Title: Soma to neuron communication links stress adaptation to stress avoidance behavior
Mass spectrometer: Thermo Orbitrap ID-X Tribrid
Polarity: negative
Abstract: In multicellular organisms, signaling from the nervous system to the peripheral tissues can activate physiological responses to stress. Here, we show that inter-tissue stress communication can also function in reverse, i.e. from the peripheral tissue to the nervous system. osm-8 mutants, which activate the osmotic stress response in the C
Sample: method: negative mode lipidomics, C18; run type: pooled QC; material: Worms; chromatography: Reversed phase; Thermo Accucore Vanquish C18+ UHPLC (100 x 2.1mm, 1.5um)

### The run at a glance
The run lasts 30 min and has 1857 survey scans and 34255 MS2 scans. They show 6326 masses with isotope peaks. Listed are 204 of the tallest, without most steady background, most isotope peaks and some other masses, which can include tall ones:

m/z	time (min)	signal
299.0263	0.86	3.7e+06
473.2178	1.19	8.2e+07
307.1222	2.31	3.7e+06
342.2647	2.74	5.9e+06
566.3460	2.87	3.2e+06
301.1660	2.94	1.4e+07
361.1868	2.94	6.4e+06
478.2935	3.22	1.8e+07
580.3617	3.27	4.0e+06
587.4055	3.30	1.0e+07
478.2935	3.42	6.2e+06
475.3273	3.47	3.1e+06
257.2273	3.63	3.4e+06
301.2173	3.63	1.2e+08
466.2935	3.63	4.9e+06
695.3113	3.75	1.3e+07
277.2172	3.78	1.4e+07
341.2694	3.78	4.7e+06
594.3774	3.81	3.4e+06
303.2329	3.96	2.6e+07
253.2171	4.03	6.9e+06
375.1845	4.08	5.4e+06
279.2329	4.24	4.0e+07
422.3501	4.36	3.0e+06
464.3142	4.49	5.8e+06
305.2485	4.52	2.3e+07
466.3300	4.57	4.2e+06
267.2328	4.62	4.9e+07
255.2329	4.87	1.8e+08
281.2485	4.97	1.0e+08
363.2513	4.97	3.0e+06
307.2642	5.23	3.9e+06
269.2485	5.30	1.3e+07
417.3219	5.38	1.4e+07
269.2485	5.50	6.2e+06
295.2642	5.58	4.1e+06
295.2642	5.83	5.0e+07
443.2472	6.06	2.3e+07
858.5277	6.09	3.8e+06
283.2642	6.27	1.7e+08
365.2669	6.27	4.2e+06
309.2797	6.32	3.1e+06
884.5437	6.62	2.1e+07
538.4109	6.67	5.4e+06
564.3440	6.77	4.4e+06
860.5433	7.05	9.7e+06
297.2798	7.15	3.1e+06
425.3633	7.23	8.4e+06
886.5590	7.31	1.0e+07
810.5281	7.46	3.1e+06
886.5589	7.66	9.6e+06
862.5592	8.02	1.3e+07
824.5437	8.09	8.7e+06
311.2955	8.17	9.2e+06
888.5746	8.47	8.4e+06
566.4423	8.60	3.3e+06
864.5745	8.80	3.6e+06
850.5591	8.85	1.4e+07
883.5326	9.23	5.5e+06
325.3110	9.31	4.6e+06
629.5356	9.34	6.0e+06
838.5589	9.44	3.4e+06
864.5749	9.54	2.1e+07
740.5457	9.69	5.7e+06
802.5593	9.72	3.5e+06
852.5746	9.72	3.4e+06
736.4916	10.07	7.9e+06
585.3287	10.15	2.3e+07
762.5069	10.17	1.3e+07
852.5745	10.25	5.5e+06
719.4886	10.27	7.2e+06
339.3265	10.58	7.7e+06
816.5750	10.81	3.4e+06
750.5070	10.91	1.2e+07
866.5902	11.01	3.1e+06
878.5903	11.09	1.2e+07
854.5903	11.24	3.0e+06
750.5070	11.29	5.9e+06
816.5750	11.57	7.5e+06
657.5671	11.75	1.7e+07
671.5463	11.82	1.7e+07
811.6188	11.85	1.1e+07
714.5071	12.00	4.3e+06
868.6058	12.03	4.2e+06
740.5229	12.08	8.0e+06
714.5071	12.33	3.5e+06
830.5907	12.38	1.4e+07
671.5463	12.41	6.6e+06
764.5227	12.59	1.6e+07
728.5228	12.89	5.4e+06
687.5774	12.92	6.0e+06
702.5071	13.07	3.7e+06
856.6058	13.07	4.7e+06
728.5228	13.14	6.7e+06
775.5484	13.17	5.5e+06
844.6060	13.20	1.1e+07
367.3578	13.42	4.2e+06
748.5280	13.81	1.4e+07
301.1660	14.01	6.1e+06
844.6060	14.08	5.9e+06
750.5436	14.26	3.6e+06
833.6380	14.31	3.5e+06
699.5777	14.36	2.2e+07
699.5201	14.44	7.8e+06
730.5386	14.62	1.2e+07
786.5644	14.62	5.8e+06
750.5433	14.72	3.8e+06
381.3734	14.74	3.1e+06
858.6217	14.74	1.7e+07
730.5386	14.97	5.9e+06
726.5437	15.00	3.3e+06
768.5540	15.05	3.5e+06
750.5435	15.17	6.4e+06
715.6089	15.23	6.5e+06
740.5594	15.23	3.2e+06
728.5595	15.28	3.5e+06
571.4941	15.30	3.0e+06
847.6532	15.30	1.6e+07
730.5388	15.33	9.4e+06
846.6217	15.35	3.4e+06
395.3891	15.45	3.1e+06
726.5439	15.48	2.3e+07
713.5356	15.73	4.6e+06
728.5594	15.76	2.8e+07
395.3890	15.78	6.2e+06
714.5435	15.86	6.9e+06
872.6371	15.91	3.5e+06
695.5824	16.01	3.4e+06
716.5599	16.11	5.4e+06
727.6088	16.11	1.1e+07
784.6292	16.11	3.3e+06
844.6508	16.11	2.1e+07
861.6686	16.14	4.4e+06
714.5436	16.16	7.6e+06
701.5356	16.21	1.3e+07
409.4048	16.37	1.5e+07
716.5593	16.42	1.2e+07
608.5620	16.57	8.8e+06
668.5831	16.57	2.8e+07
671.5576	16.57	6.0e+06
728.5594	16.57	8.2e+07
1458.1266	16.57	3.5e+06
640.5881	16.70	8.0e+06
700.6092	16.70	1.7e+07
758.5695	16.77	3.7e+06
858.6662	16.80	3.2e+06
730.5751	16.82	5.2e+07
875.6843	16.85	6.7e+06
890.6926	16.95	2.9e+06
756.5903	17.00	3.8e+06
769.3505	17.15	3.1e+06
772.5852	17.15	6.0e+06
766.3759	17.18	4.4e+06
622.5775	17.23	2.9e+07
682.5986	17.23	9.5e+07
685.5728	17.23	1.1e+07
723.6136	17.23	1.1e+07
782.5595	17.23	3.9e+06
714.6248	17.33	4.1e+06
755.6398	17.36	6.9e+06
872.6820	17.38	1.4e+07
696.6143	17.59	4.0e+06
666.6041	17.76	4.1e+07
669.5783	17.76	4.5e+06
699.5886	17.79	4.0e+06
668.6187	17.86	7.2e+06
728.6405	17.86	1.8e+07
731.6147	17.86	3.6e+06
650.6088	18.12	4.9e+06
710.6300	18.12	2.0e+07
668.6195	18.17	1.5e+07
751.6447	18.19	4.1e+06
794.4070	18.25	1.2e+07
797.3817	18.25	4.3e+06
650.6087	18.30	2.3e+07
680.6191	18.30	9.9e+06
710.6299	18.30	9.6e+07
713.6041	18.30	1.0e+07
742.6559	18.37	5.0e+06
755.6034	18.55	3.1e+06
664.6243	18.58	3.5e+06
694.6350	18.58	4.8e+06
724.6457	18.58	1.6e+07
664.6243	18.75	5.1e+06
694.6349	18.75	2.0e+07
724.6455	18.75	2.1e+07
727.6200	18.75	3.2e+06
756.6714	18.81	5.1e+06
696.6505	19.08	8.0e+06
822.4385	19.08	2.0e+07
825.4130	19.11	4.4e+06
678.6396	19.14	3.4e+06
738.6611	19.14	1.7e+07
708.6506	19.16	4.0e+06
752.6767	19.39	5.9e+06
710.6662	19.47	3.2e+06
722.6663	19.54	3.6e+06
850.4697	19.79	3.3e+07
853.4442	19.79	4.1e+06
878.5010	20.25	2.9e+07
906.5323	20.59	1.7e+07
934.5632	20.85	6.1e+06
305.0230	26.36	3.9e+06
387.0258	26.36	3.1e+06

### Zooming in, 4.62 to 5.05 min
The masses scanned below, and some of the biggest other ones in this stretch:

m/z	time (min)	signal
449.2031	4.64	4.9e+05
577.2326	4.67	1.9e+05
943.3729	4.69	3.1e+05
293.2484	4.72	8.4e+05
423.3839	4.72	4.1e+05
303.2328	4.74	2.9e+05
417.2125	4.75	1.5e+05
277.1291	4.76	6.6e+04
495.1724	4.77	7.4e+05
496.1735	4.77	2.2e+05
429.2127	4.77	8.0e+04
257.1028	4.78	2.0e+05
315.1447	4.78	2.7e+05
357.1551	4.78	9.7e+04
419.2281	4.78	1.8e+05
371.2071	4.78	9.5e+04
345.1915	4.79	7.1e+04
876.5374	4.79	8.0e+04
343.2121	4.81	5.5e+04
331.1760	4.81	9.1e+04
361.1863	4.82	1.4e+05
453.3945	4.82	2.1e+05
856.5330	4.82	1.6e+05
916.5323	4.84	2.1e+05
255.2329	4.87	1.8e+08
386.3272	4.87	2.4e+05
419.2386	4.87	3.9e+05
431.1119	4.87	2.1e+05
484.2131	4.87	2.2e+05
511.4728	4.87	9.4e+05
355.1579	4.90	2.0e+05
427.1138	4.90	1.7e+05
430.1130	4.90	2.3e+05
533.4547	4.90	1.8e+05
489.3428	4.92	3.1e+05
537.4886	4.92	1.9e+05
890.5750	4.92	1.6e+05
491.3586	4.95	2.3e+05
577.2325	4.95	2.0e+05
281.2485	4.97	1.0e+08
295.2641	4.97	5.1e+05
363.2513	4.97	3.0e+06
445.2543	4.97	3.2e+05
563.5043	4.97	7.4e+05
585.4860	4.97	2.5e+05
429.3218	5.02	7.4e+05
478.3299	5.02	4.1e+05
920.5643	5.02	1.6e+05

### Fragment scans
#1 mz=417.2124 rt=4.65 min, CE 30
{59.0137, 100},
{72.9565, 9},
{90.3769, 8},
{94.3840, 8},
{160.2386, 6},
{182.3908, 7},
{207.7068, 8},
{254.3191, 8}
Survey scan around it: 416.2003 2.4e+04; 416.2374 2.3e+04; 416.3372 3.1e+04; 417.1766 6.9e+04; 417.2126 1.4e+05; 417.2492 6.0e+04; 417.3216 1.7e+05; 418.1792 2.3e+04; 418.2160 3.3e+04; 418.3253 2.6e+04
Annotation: Ion formula probably C20H33O9-. The spectrum may be mixed.
Peaks: 59.0137 = C2H3O2-

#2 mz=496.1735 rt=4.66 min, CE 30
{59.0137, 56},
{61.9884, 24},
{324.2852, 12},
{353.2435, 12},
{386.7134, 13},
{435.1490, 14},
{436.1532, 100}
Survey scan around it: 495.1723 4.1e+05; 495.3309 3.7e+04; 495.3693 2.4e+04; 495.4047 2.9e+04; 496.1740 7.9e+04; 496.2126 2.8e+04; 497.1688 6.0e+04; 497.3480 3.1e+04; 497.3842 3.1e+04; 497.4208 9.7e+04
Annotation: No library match. No formula scored well. Neutral losses: C2H4O2 to 436.1532.

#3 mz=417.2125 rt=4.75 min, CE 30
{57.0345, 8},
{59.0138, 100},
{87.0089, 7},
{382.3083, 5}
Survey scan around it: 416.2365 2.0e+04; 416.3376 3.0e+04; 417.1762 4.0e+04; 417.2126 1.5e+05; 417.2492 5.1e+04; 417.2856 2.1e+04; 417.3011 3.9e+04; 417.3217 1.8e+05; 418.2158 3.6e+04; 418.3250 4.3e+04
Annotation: Composition C20H33O9-; not identified further.
Peaks: 87.0089 = C3H3O3- | 59.0138 = C2H3O2- | 57.0345 = C3H5O-

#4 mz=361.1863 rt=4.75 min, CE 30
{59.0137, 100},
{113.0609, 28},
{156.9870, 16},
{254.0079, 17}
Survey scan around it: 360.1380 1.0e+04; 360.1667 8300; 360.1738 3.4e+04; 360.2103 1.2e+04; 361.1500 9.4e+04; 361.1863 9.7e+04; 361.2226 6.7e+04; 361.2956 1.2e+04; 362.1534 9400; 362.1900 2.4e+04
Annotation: Composition C17H29O8-; not identified further.
Peaks: 113.0609 = C6H9O2- | 59.0137 = C2H3O2-

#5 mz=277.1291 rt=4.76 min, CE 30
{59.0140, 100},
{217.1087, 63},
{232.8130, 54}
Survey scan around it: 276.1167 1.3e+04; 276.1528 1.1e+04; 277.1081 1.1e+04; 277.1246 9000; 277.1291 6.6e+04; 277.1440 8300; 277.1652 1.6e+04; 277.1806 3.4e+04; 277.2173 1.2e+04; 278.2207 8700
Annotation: Composition C12H21O7-; not identified further.
Peaks: 217.1087 = C10H17O5- (C2H4O2 lost) | 59.0140 = C2H3O2-

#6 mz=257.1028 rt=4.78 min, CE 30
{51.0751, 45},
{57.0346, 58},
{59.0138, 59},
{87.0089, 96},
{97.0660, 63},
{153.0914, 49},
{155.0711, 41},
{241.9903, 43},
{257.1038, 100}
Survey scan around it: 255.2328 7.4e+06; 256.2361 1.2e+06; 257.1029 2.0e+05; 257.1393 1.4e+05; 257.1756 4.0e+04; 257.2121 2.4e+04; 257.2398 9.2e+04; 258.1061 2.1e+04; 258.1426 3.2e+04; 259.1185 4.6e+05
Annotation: Composition C12H17O6-; not identified further.
Peaks: 257.1038 = precursor | 155.0711 = C8H11O3- | 153.0914 = C9H13O2- | 97.0660 = C6H9O- | 87.0089 = C3H3O3- | 59.0138 = C2H3O2- | 57.0346 = C3H5O-

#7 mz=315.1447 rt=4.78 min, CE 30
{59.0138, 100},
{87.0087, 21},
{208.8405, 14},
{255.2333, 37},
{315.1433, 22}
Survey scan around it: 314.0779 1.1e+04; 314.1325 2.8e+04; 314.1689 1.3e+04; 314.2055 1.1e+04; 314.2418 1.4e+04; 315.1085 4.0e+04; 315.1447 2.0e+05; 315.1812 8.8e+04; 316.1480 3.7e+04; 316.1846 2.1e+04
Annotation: Composition C15H23O7-; not identified further. This ion alone may not settle the call.
Peaks: 315.1433 = precursor | 87.0087 = C3H3O3- | 59.0138 = C2H3O2-

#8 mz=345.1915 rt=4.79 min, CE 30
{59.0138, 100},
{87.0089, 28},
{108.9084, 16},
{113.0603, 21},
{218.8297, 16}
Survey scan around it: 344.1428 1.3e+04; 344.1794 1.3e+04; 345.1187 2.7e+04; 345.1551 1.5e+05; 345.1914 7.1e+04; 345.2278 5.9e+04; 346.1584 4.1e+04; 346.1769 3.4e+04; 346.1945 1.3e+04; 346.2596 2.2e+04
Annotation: Composition C17H29O7-; not identified further.
Peaks: 113.0603 = C6H9O2- | 87.0089 = C3H3O3- | 59.0138 = C2H3O2-

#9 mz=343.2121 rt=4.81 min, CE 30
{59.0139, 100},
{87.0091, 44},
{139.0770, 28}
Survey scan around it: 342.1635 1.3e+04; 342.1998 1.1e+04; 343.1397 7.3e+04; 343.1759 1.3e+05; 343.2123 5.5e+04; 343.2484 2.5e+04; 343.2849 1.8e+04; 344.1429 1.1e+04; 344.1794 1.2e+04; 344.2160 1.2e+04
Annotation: Composition C18H31O6-; not identified further.
Peaks: 139.0770 = C8H11O2- | 87.0091 = C3H3O3- | 59.0139 = C2H3O2-

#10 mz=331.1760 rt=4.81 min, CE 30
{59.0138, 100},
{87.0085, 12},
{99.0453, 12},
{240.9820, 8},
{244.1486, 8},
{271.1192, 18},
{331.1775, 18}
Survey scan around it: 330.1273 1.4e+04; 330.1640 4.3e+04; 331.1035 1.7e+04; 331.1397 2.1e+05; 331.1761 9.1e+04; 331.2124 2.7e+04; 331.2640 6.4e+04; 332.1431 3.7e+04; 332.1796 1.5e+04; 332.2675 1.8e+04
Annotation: Composition C16H27O7-; not identified further.
Peaks: 331.1775 = precursor | 271.1192 = C13H19O6- (C3H8O lost) | 99.0453 = C5H7O2- | 87.0085 = C3H3O3- | 59.0138 = C2H3O2-

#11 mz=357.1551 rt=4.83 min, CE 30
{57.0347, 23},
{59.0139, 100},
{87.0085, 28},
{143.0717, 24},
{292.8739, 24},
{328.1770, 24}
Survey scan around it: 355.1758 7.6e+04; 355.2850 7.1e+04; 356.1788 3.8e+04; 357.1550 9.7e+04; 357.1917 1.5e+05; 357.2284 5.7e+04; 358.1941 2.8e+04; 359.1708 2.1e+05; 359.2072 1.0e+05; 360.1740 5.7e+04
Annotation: Composition C17H25O8-; not identified further.
Peaks: 143.0717 = C7H11O3- | 87.0085 = C3H3O3- | 59.0139 = C2H3O2- | 57.0347 = C3H5O-

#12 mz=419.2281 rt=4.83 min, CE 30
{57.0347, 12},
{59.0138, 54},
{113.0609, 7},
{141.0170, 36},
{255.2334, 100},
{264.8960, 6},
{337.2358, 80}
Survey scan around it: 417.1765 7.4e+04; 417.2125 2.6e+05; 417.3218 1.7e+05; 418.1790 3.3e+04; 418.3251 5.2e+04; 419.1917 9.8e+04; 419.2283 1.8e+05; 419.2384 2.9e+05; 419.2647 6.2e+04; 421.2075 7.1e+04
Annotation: Composition C20H35O9-; not identified further. This scan alone may not settle the call. The spectrum may be mixed.
Peaks: 255.2334 = C16H31O2- | 113.0609 = C6H9O2- | 59.0138 = C2H3O2- | 57.0347 = C3H5O-

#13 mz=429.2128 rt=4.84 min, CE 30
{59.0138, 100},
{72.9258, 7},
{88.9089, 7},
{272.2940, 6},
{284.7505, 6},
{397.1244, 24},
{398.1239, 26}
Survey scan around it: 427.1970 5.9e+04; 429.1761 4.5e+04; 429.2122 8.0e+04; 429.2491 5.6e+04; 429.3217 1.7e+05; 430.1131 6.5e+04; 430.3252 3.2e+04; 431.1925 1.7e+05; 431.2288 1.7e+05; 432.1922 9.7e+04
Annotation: Composition C21H33O9-; not identified further. This scan alone may not settle the call. The spectrum may be mixed.
Peaks: 59.0138 = C2H3O2-

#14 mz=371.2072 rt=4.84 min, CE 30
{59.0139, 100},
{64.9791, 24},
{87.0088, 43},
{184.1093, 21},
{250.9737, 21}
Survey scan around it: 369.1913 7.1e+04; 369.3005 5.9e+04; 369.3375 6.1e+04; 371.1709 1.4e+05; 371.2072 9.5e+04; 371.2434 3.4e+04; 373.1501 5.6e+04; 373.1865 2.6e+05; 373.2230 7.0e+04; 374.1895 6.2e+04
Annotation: Composition C19H31O7-; not identified further.
Peaks: 87.0088 = C3H3O3- | 59.0139 = C2H3O2-

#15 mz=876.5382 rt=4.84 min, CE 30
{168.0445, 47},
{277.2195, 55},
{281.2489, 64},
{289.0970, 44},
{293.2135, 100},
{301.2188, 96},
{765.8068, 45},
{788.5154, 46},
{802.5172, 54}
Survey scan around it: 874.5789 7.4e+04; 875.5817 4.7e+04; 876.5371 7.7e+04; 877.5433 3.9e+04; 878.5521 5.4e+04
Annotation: Ion formula probably C48H79NO11P-. This scan alone may not settle the call.

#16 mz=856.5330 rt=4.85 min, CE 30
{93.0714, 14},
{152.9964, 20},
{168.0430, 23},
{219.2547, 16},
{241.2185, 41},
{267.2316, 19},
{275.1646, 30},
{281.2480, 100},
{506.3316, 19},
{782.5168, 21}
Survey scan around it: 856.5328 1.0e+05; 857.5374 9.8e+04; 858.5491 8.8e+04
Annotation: Ion formula probably C45H79NO12P-. This scan alone may not settle the call.
Peaks: 281.2480 = C18H33O2- | 275.1646 = C17H23O3- | 168.0430 = C4H11NO4P- | 152.9964 = C3H6O5P- | 93.0714 = C7H9-

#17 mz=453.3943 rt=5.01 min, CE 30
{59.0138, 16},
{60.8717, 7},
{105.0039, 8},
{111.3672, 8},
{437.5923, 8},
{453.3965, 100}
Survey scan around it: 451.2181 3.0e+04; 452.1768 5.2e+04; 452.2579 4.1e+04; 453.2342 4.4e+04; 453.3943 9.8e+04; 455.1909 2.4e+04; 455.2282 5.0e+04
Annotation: Ion formula probably C28H53O4-. This scan alone may not settle the call.

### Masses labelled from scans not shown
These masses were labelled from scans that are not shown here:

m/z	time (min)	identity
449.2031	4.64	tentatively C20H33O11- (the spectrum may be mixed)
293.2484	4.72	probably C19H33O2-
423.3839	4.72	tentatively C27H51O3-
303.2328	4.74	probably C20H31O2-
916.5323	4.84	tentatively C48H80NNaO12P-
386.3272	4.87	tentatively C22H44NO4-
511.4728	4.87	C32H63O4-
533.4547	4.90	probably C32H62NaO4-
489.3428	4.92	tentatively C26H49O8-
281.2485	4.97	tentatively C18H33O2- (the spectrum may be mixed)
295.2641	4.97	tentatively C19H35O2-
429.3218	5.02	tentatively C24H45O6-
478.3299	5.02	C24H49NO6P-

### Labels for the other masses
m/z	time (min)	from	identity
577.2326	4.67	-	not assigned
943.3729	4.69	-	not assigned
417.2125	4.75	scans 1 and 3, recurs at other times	tentatively C20H33O9- (the spectrum may be mixed) (perhaps background, or a peak's tail)
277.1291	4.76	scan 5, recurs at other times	C12H21O7- (perhaps background, or a peak's tail)
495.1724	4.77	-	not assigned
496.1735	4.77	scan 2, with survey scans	probably an isotope peak of 495.1724
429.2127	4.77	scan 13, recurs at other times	probably C21H33O9- (the spectrum may be mixed) (perhaps background, or a peak's tail)
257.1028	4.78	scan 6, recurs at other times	C12H17O6- (perhaps background, or a peak's tail)
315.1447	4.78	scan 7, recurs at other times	probably C15H23O7- (perhaps background, or a peak's tail)
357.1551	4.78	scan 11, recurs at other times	C17H25O8- (perhaps background, or a peak's tail)
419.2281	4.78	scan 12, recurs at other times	probably C20H35O9- (the spectrum may be mixed) (perhaps background, or a peak's tail)
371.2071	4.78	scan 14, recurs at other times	C19H31O7- (perhaps background, or a peak's tail)
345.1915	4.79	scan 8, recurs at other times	C17H29O7- (perhaps background, or a peak's tail)
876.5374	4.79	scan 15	tentatively C48H79NO11P-
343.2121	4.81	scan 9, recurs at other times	C18H31O6- (perhaps background, or a peak's tail)
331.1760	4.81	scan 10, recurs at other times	C16H27O7- (perhaps background, or a peak's tail)
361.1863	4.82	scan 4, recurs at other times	C17H29O8- (perhaps background, or a peak's tail)
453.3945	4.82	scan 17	tentatively C28H53O4-
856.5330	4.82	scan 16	tentatively C45H79NO12P-
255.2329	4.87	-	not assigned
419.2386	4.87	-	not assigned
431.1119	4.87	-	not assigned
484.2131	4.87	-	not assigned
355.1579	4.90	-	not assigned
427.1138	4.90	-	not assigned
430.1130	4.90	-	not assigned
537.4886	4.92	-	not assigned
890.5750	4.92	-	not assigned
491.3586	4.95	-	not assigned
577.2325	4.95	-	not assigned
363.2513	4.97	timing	probably [M-H+CH3COONa]- of the molecule that gives 281.2485 (tentatively C18H34O2)
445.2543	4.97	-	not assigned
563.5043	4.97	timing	probably [2M-H]- of the molecule that gives 281.2485 (tentatively C18H34O2)
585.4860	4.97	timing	probably [2M+Na-2H]- of the molecule that gives 281.2485 (tentatively C18H34O2)
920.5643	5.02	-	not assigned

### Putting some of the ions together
- At 4.97 min, 4 masses probably come from one molecule, C18H34O2: 281.2485 [M-H]-, 363.2513 [M-H+CH3COONa]-, 563.5043 [2M-H]- and 585.4860 [2M+Na-2H]-.